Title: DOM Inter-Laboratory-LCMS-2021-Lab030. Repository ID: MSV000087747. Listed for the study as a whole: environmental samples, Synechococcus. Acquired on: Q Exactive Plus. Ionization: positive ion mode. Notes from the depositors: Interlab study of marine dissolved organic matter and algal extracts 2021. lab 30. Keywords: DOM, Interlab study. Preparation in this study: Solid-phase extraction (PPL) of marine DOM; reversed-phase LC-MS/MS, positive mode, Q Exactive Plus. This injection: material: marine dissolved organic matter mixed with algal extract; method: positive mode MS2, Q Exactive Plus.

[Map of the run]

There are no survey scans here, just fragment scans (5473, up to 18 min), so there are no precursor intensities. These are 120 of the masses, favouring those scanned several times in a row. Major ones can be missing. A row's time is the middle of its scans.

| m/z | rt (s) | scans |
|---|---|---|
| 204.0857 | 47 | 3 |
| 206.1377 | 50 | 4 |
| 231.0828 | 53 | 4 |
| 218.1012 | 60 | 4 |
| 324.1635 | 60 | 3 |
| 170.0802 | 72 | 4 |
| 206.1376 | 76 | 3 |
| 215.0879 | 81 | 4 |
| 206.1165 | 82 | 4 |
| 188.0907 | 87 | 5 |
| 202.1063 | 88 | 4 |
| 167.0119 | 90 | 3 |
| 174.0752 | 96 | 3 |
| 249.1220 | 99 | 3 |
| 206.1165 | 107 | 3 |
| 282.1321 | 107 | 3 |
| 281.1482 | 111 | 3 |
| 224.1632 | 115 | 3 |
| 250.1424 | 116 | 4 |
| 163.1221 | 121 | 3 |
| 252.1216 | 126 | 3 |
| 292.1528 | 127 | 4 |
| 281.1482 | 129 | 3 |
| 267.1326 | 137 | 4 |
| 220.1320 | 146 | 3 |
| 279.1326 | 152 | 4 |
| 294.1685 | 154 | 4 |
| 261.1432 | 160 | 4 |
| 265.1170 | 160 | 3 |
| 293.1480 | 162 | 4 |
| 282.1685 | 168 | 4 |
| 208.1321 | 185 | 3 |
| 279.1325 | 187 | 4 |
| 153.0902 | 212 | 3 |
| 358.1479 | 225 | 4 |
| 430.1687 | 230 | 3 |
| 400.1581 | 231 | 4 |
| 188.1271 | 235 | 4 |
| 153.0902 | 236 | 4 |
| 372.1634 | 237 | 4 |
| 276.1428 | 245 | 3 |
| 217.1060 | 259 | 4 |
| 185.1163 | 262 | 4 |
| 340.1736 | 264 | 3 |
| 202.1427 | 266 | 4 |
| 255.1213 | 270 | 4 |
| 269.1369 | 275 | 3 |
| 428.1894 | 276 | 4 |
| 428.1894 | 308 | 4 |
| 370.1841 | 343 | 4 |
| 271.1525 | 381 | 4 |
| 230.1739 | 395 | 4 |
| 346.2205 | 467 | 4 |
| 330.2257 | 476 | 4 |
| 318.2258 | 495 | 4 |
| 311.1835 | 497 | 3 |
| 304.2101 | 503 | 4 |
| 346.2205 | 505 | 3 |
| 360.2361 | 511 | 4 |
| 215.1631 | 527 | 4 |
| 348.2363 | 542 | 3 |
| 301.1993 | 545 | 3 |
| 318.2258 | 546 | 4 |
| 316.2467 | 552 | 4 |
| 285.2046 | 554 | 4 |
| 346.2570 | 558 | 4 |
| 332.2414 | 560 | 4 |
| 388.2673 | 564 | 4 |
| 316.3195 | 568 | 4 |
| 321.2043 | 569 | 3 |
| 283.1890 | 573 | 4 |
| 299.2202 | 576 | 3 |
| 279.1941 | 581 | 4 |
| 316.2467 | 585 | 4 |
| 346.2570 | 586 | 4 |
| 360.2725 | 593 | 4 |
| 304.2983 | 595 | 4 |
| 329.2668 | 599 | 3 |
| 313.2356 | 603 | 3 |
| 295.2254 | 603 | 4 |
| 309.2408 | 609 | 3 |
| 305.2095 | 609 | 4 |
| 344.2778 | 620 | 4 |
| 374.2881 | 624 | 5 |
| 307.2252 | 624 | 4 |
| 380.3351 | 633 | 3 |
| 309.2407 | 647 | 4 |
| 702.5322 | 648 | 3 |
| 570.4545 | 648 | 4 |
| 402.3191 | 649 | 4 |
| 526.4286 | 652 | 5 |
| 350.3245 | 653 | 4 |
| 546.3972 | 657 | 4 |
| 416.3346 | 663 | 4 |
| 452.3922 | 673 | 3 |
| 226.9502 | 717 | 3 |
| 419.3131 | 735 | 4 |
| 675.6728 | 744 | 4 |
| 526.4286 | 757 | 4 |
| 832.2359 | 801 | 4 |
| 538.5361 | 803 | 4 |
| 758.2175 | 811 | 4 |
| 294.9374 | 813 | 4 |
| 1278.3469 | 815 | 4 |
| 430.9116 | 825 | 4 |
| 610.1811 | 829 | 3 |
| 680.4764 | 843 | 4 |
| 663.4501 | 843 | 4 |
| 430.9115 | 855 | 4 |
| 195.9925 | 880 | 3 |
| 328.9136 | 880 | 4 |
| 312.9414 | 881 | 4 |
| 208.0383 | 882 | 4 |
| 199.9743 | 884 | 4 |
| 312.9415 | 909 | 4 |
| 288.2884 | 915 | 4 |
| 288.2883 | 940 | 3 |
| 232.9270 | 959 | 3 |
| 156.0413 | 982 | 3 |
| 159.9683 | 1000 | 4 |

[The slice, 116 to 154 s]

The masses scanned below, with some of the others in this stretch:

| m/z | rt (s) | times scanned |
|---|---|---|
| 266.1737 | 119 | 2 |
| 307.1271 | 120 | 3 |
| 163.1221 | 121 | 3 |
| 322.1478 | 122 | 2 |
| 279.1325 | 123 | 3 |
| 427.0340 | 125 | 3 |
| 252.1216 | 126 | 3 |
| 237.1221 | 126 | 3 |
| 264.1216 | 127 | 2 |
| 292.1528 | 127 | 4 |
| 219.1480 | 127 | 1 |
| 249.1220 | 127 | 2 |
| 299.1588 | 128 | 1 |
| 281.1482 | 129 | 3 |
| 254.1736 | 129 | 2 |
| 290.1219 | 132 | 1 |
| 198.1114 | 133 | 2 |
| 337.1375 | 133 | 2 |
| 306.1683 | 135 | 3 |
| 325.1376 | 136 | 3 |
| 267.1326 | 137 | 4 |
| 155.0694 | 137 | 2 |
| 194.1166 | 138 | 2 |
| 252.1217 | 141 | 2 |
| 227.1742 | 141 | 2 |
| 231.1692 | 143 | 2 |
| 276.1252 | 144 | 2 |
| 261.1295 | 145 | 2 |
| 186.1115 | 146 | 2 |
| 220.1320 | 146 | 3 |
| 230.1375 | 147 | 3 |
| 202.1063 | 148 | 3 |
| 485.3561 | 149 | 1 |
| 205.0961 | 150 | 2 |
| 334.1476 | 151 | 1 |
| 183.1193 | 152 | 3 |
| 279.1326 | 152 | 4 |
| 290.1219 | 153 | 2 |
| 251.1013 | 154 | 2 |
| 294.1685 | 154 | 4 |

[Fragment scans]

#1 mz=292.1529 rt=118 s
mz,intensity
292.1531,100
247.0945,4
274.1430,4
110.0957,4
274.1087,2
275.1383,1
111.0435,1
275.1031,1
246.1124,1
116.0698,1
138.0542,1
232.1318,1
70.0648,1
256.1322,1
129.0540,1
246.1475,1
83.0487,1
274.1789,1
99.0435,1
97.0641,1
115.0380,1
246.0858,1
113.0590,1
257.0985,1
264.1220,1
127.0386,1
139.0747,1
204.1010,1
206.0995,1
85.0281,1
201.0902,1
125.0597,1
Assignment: Composition C16H22NO4+; not identified further.
Possible structures for C16H21NO4 [M+H]+ (probability):
  O=C1CC2CC3C(=O)C4(O)N5CCCC13C4(C2)C(O)CC5 0.14
  O=C1C=C2C(O)(CCCN3CCC4=CCC(O)CC423)CO1 0.06
  not listed 0.80
Peaks:
  70.0648: C4H8N+
  83.0487: C5H7O+
  85.0281: C4H5O2+
  97.0641: C6H9O+
  99.0435: C5H7O2+
  110.0957: C7H12N+
  111.0435: C6H7O2+
  113.0590: C6H9O2+
  115.0380: C5H7O3+
  116.0698: C5H10NO2+
  125.0597: C7H9O2+
  127.0386: C6H7O3+
  129.0540: C6H9O3+
  138.0542: C7H8NO2+
  139.0747: C8H11O2+
  201.0902: C13H13O2+ loss of C3H9NO2
  204.1010: C12H14NO2+ loss of C4H8O2
  232.1318: C14H18NO2+ loss of C2H4O2
  246.1475: C15H20NO2+ loss of CH2O2
  247.0945: C14H15O4+ loss of C2H7N
  256.1322: C16H18NO2+ loss of 2 H2O
  264.1220: C14H18NO4+ loss of C2H4
  274.1430: C16H20NO3+ loss of H2O
  292.1531: precursor

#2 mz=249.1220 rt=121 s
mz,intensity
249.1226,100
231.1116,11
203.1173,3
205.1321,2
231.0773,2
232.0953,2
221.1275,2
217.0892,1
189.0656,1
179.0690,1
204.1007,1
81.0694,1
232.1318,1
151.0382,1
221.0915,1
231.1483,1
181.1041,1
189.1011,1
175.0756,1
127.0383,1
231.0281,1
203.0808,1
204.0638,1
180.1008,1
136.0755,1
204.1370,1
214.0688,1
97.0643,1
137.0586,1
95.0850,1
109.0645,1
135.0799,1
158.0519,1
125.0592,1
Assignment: Composition C13H17N2O3+; not identified further.
Peaks:
  81.0694: C6H9+
  95.0850: C7H11+
  97.0643: C6H9O+
  109.0645: C7H9O+
  125.0592: C7H9O2+
  127.0383: C6H7O3+
  135.0799: C9H11O+
  136.0755: C8H10NO+
  137.0586: C8H9O2+
  151.0382: C8H7O3+ loss of C5H10N2
  179.0690: C10H11O3+ loss of C3H6N2
  180.1008: C10H14NO2+ loss of C3H3NO
  189.0656: C10H9N2O2+ loss of C3H8O
  189.1011: C11H13N2O+ loss of C2H4O2
  203.0808: C11H11N2O2+ loss of C2H6O
  203.1173: C12H15N2O+ loss of CH2O2
  204.0638: C11H10NO3+ loss of C2H7N
  204.1007: C12H14NO2+ loss of CH3NO
  205.1321: C12H17N2O+ loss of CO2
  221.0915: C11H13N2O3+ loss of C2H4
  221.1275: C12H17N2O2+ loss of CO
  231.1116: C13H15N2O2+ loss of H2O
  232.0953: C13H14NO3+ loss of NH3
  249.1226: precursor

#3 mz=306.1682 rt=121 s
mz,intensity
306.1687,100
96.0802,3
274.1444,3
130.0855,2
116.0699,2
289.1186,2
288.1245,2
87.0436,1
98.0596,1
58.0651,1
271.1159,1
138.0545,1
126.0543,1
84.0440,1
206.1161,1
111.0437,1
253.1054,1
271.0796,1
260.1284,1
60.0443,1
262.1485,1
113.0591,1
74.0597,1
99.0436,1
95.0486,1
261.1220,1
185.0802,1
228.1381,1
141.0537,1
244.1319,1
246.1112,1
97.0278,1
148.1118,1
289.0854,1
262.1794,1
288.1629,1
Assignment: C17H24NO4+; most likely C17H23NO4 as [M+H]+. No structure assigned.
Peaks:
  58.0651: C3H8N+
  60.0443: C2H6NO+
  74.0597: C3H8NO+
  84.0440: C4H6NO+
  87.0436: C4H7O2+
  95.0486: C6H7O+
  96.0802: C6H10N+
  97.0278: C5H5O2+
  98.0596: C5H8NO+
  99.0436: C5H7O2+
  111.0437: C6H7O2+
  113.0591: C6H9O2+
  116.0699: C5H10NO2+
  126.0543: C6H8NO2+
  130.0855: C6H12NO2+
  138.0545: C7H8NO2+
  141.0537: C7H9O3+
  148.1118: C10H14N+
  185.0802: C9H13O4+
  206.1161: C12H16NO2+
  244.1319: C15H18NO2+ loss of C2H6O2
  246.1112: C14H16NO3+ loss of C3H8O
  262.1794: C16H24NO2+ loss of CO2
  306.1687: precursor

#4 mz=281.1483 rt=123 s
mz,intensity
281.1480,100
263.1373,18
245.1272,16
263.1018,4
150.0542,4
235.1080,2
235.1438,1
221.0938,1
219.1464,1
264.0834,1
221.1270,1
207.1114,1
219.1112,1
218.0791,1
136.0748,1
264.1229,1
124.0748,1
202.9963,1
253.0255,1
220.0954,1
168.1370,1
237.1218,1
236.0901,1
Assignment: Composition C14H21N2O4+; not identified further.
Possible structures for C14H20N2O4 [M+H]+ (probability):
  NCCCC(NC(Cc1ccccc1)C(=O)O)C(=O)O 0.16
  2,5-bis(propylamino)terephthalic acid, CCCNc1cc(C(=O)O)c(NCCC)cc1C(=O)O 0.09
  not listed 0.75
Peaks:
  136.0748: C8H10NO+
  150.0542: C8H8NO2+
  207.1114: C11H15N2O2+ loss of C3H6O2
  218.0791: C12H12NO3+
  219.1112: C12H15N2O2+ loss of C2H6O2
  221.1270: C12H17N2O2+ loss of C2H4O2
  235.1438: C13H19N2O2+ loss of CH2O2
  245.1272: C14H17N2O2+ loss of 2 H2O
  263.1373: C14H19N2O3+ loss of H2O
  281.1480: precursor

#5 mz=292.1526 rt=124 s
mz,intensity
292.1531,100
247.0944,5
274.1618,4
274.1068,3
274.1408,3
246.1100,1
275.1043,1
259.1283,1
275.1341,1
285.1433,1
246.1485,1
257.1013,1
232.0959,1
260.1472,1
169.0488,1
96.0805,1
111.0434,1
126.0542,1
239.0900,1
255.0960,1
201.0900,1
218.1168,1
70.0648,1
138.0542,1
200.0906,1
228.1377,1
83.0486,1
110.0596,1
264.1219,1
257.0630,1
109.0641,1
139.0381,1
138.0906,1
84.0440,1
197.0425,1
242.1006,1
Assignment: Best ion formula, uncertain: C16H22NO4+.
Peaks:
  70.0648: C4H8N+
  83.0486: C5H7O+
  84.0440: C4H6NO+
  96.0805: C6H10N+
  109.0641: C7H9O+
  110.0596: C6H8NO+
  111.0434: C6H7O2+
  126.0542: C6H8NO2+
  138.0542: C7H8NO2+
  138.0906: C8H12NO+
  139.0381: C7H7O3+
  169.0488: C8H9O4+
  200.0906: C9H14NO4+ loss of C7H8
  201.0900: C13H13O2+ loss of C3H9NO2
  218.1168: C13H16NO2+ loss of C3H6O2
  228.1377: C15H18NO+ loss of CH2O2 + H2O
  232.0959: C13H14NO3+ loss of C3H8O
  246.1485: C15H20NO2+ loss of CH2O2
  247.0944: C14H15O4+ loss of C2H7N
  264.1219: C14H18NO4+ loss of C2H4
  292.1531: precursor

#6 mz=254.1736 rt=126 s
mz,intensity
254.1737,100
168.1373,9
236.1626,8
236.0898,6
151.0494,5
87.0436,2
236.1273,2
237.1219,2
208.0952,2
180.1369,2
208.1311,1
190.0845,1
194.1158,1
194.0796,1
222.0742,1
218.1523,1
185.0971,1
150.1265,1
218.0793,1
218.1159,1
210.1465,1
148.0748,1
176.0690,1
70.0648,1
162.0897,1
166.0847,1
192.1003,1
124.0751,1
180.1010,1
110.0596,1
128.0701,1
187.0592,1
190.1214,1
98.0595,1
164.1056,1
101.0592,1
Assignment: Best ion formula, uncertain: C14H24NO3+.
Peaks:
  70.0648: C4H8N+
  87.0436: C4H7O2+
  98.0595: C5H8NO+
  101.0592: C5H9O2+
  110.0596: C6H8NO+
  124.0751: C7H10NO+
  128.0701: C6H10NO2+
  150.1265: C10H16N+
  164.1056: C10H14NO+ loss of C4H10O2
  166.0847: C9H12NO2+ loss of C5H12O
  168.1373: C10H18NO+ loss of C4H6O2
  180.1010: C10H14NO2+ loss of C4H10O
  180.1369: C11H18NO+ loss of C3H6O2
  190.1214: C12H16NO+
  192.1003: C11H14NO2+
  194.1158: C11H16NO2+ loss of C3H8O
  208.1311: C12H18NO2+ loss of C2H6O
  218.1523: C14H20NO+ loss of 2 H2O
  236.1626: C14H22NO2+ loss of H2O
  254.1737: precursor

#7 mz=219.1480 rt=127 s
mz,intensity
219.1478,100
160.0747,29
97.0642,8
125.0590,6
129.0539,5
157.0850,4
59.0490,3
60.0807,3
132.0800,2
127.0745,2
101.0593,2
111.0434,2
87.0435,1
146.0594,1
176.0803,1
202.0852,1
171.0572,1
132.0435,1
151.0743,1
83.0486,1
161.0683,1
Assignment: C13H19N2O+; most likely C13H18N2O as [M+H]+. No structure assigned.
Peaks:
  59.0490: C3H7O+
  60.0807: C3H10N+
  97.0642: C6H9O+
  132.0800: C9H10N+ loss of C4H9NO
  146.0594: C9H8NO+ loss of C4H11N
  160.0747: C10H10NO+ loss of C3H9N
  219.1478: precursor

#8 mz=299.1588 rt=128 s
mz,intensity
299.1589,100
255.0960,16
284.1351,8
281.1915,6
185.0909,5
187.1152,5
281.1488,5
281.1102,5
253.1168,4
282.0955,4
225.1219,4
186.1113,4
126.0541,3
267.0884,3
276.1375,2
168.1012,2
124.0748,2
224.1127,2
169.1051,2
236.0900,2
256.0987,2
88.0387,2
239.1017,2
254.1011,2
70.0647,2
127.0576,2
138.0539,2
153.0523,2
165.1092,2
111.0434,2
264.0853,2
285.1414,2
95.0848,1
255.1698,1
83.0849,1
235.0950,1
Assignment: C14H23N2O5+; most likely C14H22N2O5 as [M+H]+. No structure assigned.
Peaks:
  70.0647: C4H8N+
  83.0849: C6H11+
  88.0387: C3H6NO2+
  95.0848: C7H11+
  111.0434: C6H7O2+
  124.0748: C7H10NO+
  126.0541: C6H8NO2+
  138.0539: C7H8NO2+
  168.1012: C9H14NO2+
  185.0909: C8H13N2O3+
  186.1113: C9H16NO3+
  225.1219: C11H17N2O3+ loss of C3H6O2
  235.0950: C13H15O4+
  236.0900: C12H14NO4+
  239.1017: C11H15N2O4+ loss of C3H8O
  253.1168: C12H17N2O4+ loss of C2H6O
  254.1011: C12H16NO5+ loss of C2H7N
  255.0960: C11H15N2O5+ loss of C3H8
  255.1698: C13H23N2O3+ loss of CO2
  281.1488: C14H21N2O4+ loss of H2O
  284.1351: C13H20N2O5+•
  299.1589: precursor

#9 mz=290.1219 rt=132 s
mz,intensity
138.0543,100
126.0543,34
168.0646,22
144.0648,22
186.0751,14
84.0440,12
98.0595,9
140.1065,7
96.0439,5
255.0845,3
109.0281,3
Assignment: Composition C12H20NO7+; not identified further. Likely class: Organooxygen compounds.
Possible structures for C12H19NO7 [M+H]+ (probability):
  C=C(C)C(=O)OC1OC(CO)C(O)C(O)C1NC(C)=O 0.13
  CC(=O)N(C(=O)C1CC1)C1C(O)OC(CO)C(O)C1O (in silico) 0.04
  C=C(C)C(=O)OCC1OC(O)C(NC(C)=O)C(O)C1O 0.03
  not listed 0.80
Peaks:
  84.0440: C4H6NO+
  96.0439: C5H6NO+
  98.0595: C5H8NO+
  126.0543: C6H8NO2+
  138.0543: C7H8NO2+
  140.1065: C8H14NO+
  144.0648: C6H10NO3+
  168.0646: C8H10NO3+
  186.0751: C8H12NO4+

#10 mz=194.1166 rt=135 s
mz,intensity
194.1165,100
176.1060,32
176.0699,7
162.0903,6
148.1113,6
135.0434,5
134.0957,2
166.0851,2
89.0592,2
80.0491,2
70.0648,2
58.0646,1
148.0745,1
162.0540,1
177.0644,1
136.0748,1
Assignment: Composition C11H16NO2+; not identified further.
Peaks:
  58.0646: C3H8N+
  70.0648: C4H8N+
  80.0491: C5H6N+
  134.0957: C9H12N+ loss of C2H4O2
  135.0434: C8H7O2+ loss of C3H9N
  148.0745: C9H10NO+ loss of C2H6O
  148.1113: C10H14N+ loss of CH2O2
  162.0903: C10H12NO+ loss of CH4O
  166.0851: C9H12NO2+ loss of C2H4
  176.1060: C11H14NO+ loss of H2O
  194.1165: precursor

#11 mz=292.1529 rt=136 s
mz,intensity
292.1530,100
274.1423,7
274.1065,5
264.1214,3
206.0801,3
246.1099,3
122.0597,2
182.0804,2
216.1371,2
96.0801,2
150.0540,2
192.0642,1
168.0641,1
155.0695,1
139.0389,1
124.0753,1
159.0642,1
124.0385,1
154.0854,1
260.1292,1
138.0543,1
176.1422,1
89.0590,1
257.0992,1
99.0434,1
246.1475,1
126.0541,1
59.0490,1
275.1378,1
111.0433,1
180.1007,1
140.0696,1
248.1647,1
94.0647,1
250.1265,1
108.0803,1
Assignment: Composition C16H22NO4+; not identified further.
Peaks:
  59.0490: C3H7O+
  94.0647: C6H8N+
  96.0801: C6H10N+
  99.0434: C5H7O2+
  108.0803: C7H10N+
  111.0433: C6H7O2+
  122.0597: C7H8NO+
  124.0385: C6H6NO2+
  124.0753: C7H10NO+
  126.0541: C6H8NO2+
  138.0543: C7H8NO2+
  139.0389: C7H7O3+
  140.0696: C7H10NO2+
  150.0540: C8H8NO2+
  154.0854: C8H12NO2+
  155.0695: C8H11O3+
  159.0642: C7H11O4+
  168.0641: C8H10NO3+
  176.1422: C12H18N+
  180.1007: C10H14NO2+
  182.0804: C9H12NO3+
  192.0642: C10H10NO3+
  206.0801: C11H12NO3+ loss of C5H10O
  216.1371: C14H18NO+ loss of C2H4O3
  246.1475: C15H20NO2+ loss of CH2O2
  264.1214: C14H18NO4+ loss of C2H4
  274.1423: C16H20NO3+ loss of H2O
  292.1530: precursor

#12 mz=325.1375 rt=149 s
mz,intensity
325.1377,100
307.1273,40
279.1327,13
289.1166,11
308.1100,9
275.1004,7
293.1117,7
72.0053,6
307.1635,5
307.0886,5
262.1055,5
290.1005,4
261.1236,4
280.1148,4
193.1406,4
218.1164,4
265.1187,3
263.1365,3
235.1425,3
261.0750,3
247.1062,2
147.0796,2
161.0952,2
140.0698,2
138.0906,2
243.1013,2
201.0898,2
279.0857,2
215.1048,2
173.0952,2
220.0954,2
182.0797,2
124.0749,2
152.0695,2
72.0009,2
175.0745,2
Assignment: Composition C15H21N2O6+; not identified further.
Peaks:
  124.0749: C7H10NO+
  138.0906: C8H12NO+
  140.0698: C7H10NO2+
  147.0796: C10H11O+
  152.0695: C8H10NO2+
  161.0952: C11H13O+
  173.0952: C12H13O+
  175.0745: C11H11O2+
  182.0797: C9H12NO3+
  201.0898: C13H13O2+
  215.1048: C14H15O2+
  218.1164: C13H16NO2+
  220.0954: C12H14NO3+
  235.1425: C13H19N2O2+ loss of C2H2O4
  247.1062: C13H15N2O3+ loss of C2H6O3
  261.0750: C14H13O5+
  262.1055: C14H16NO4+ loss of CH5NO2
  275.1004: C14H15N2O4+
  279.0857: C14H15O6+ loss of CH6N2
  279.1327: C14H19N2O4+ loss of CH2O2
  289.1166: C15H17N2O4+ loss of 2 H2O
  290.1005: C15H16NO5+ loss of H2O + NH3
  293.1117: C14H17N2O5+ loss of CH4O
  307.1273: C15H19N2O5+ loss of H2O
  325.1377: precursor

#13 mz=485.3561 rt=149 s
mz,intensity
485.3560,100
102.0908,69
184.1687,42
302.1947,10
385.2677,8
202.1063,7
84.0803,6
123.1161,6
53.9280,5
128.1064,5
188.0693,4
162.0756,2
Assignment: C26H49N2O6+; most likely C26H48N2O6 as [M+H]+. No structure assigned.
Possible structures for C26H48N2O6 [M+H]+ (probability):
  CC1(C)CC(OC(=O)CCC(=O)OC2CC(C)(C)N(CCO)C(C)(C)C2)CC(C)(C)N1CCO 0.49
  CCON1C(C)(C)CC(OC(=O)CCC(=O)OC2CC(C)(C)N(OCC)C(C)(C)C2)CC1(C)C 0.05
  not listed 0.46
Peaks:
  84.0803: C5H10N+
  102.0908: C5H12NO+
  123.1161: C9H15+
  128.1064: C7H14NO+
  184.1687: C11H22NO+
  188.0693: C11H10NO2+
  202.1063: C9H16NO4+
  302.1947: C15H28NO5+
  385.2677: C20H37N2O5+
  485.3560: precursor

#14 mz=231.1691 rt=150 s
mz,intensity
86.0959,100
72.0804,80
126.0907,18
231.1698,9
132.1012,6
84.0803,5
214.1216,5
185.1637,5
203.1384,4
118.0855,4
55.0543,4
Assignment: Level 3: C11H22N2O3 | [M+H]+ | ValylIsoleucine or isomer | NC(C(=O)NC(C(=O)O)C(C)CC)C(C)C The spectrum does not separate it from Leucylvaline (CC(C)CC(N)C(=O)NC(C(=O)O)C(C)C).
Peaks:
  55.0543: C4H7+
  72.0804: C4H10N+
  84.0803: C5H10N+
  86.0959: C5H12N+
  132.1012: C6H14NO2+ loss of C5H9NO
  185.1637: C10H21N2O+ loss of CH2O2
  231.1698: precursor

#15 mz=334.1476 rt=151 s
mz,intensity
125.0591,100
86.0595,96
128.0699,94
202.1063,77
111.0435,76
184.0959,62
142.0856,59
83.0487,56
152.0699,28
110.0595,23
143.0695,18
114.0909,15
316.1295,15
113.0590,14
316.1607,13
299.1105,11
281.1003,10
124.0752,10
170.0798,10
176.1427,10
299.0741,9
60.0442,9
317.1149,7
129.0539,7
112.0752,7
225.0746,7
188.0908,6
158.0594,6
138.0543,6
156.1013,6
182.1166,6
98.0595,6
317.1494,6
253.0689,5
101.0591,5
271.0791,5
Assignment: Composition C14H24NO8+; not identified further.
Peaks:
  83.0487: C5H7O+
  101.0591: C5H9O2+
  111.0435: C6H7O2+
  113.0590: C6H9O2+
  125.0591: C7H9O2+
  129.0539: C6H9O3+
  143.0695: C7H11O3+
  152.0699: C8H10NO2+
  156.1013: C8H14NO2+
  158.0594: C10H8NO+
  170.0798: C8H12NO3+
  176.1427: C12H18N+
  182.1166: C10H16NO2+
  184.0959: C9H14NO3+
  188.0908: C8H14NO4+
  202.1063: C9H16NO4+
  225.0746: C11H13O5+
  253.0689: C12H13O6+
  271.0791: C12H15O7+
  281.1003: C14H17O6+ loss of 2 H2O + NH3
  299.1105: C14H19O7+ loss of H2O + NH3

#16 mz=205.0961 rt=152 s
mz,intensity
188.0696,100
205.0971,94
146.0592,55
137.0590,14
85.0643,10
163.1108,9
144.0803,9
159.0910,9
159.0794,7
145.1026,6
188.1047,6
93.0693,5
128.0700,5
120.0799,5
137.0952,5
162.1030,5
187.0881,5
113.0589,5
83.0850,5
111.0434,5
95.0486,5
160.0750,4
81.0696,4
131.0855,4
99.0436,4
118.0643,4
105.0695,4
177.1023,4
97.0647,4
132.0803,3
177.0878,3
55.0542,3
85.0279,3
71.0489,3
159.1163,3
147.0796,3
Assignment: C11H13N2O2+; most likely C11H12N2O2 as [M+H]+. No structure assigned.
Peaks:
  85.0643: C5H9O+
  93.0693: C7H9+
  95.0486: C6H7O+
  111.0434: C6H7O2+ loss of C5H6N2
  113.0589: C6H9O2+ loss of C5H4N2
  120.0799: C8H10N+ loss of C3H3NO2
  128.0700: C6H10NO2+ loss of C5H3N
  137.0590: C8H9O2+ loss of C3H4N2
  137.0952: C9H13O+ loss of C2N2O
  144.0803: C10H10N+ loss of CH3NO2
  146.0592: C9H8NO+ loss of C2H5NO
  159.0910: C10H11N2+ loss of CH2O2
  188.0696: C11H10NO2+ loss of NH3
  205.0971: precursor

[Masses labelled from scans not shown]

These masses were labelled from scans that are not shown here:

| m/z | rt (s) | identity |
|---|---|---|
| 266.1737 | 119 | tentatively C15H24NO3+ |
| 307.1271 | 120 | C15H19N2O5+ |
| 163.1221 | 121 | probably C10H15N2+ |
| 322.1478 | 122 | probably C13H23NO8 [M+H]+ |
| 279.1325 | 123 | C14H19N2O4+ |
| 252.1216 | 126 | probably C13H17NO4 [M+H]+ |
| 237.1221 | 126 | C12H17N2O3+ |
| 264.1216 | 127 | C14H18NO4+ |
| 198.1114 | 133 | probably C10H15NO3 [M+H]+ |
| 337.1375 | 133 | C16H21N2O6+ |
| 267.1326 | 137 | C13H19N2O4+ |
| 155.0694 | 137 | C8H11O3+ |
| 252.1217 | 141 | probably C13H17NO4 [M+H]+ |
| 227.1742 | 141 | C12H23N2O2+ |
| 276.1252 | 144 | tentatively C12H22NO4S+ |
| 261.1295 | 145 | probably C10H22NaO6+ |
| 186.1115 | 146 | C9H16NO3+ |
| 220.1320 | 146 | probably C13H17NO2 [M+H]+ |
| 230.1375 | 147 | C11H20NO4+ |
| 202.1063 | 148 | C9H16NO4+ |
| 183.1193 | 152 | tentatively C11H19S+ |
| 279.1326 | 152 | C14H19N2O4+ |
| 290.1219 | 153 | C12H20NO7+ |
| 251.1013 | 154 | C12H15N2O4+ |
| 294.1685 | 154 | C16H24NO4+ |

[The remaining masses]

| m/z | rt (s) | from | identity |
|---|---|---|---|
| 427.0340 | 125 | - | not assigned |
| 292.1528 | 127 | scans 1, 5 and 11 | C16H22NO4+ |
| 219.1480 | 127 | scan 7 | probably C13H18N2O [M+H]+ |
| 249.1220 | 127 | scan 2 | C13H17N2O3+ |
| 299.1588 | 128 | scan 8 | probably C14H22N2O5 [M+H]+ |
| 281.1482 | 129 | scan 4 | C14H21N2O4+ |
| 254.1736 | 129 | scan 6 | tentatively C14H24NO3+ |
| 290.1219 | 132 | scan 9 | C12H20NO7+ |
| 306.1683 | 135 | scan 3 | probably C17H23NO4 [M+H]+ |
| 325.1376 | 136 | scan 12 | C15H21N2O6+ |
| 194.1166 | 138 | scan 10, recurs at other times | C11H16NO2+ (perhaps background, or a peak's tail) |
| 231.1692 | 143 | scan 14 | tentatively ValylIsoleucine or an isomer, C11H22N2O3 [M+H]+ |
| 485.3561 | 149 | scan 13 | probably C26H48N2O6 [M+H]+ |
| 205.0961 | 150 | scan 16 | probably C11H12N2O2 [M+H]+ |
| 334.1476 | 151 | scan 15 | C14H24NO8+ |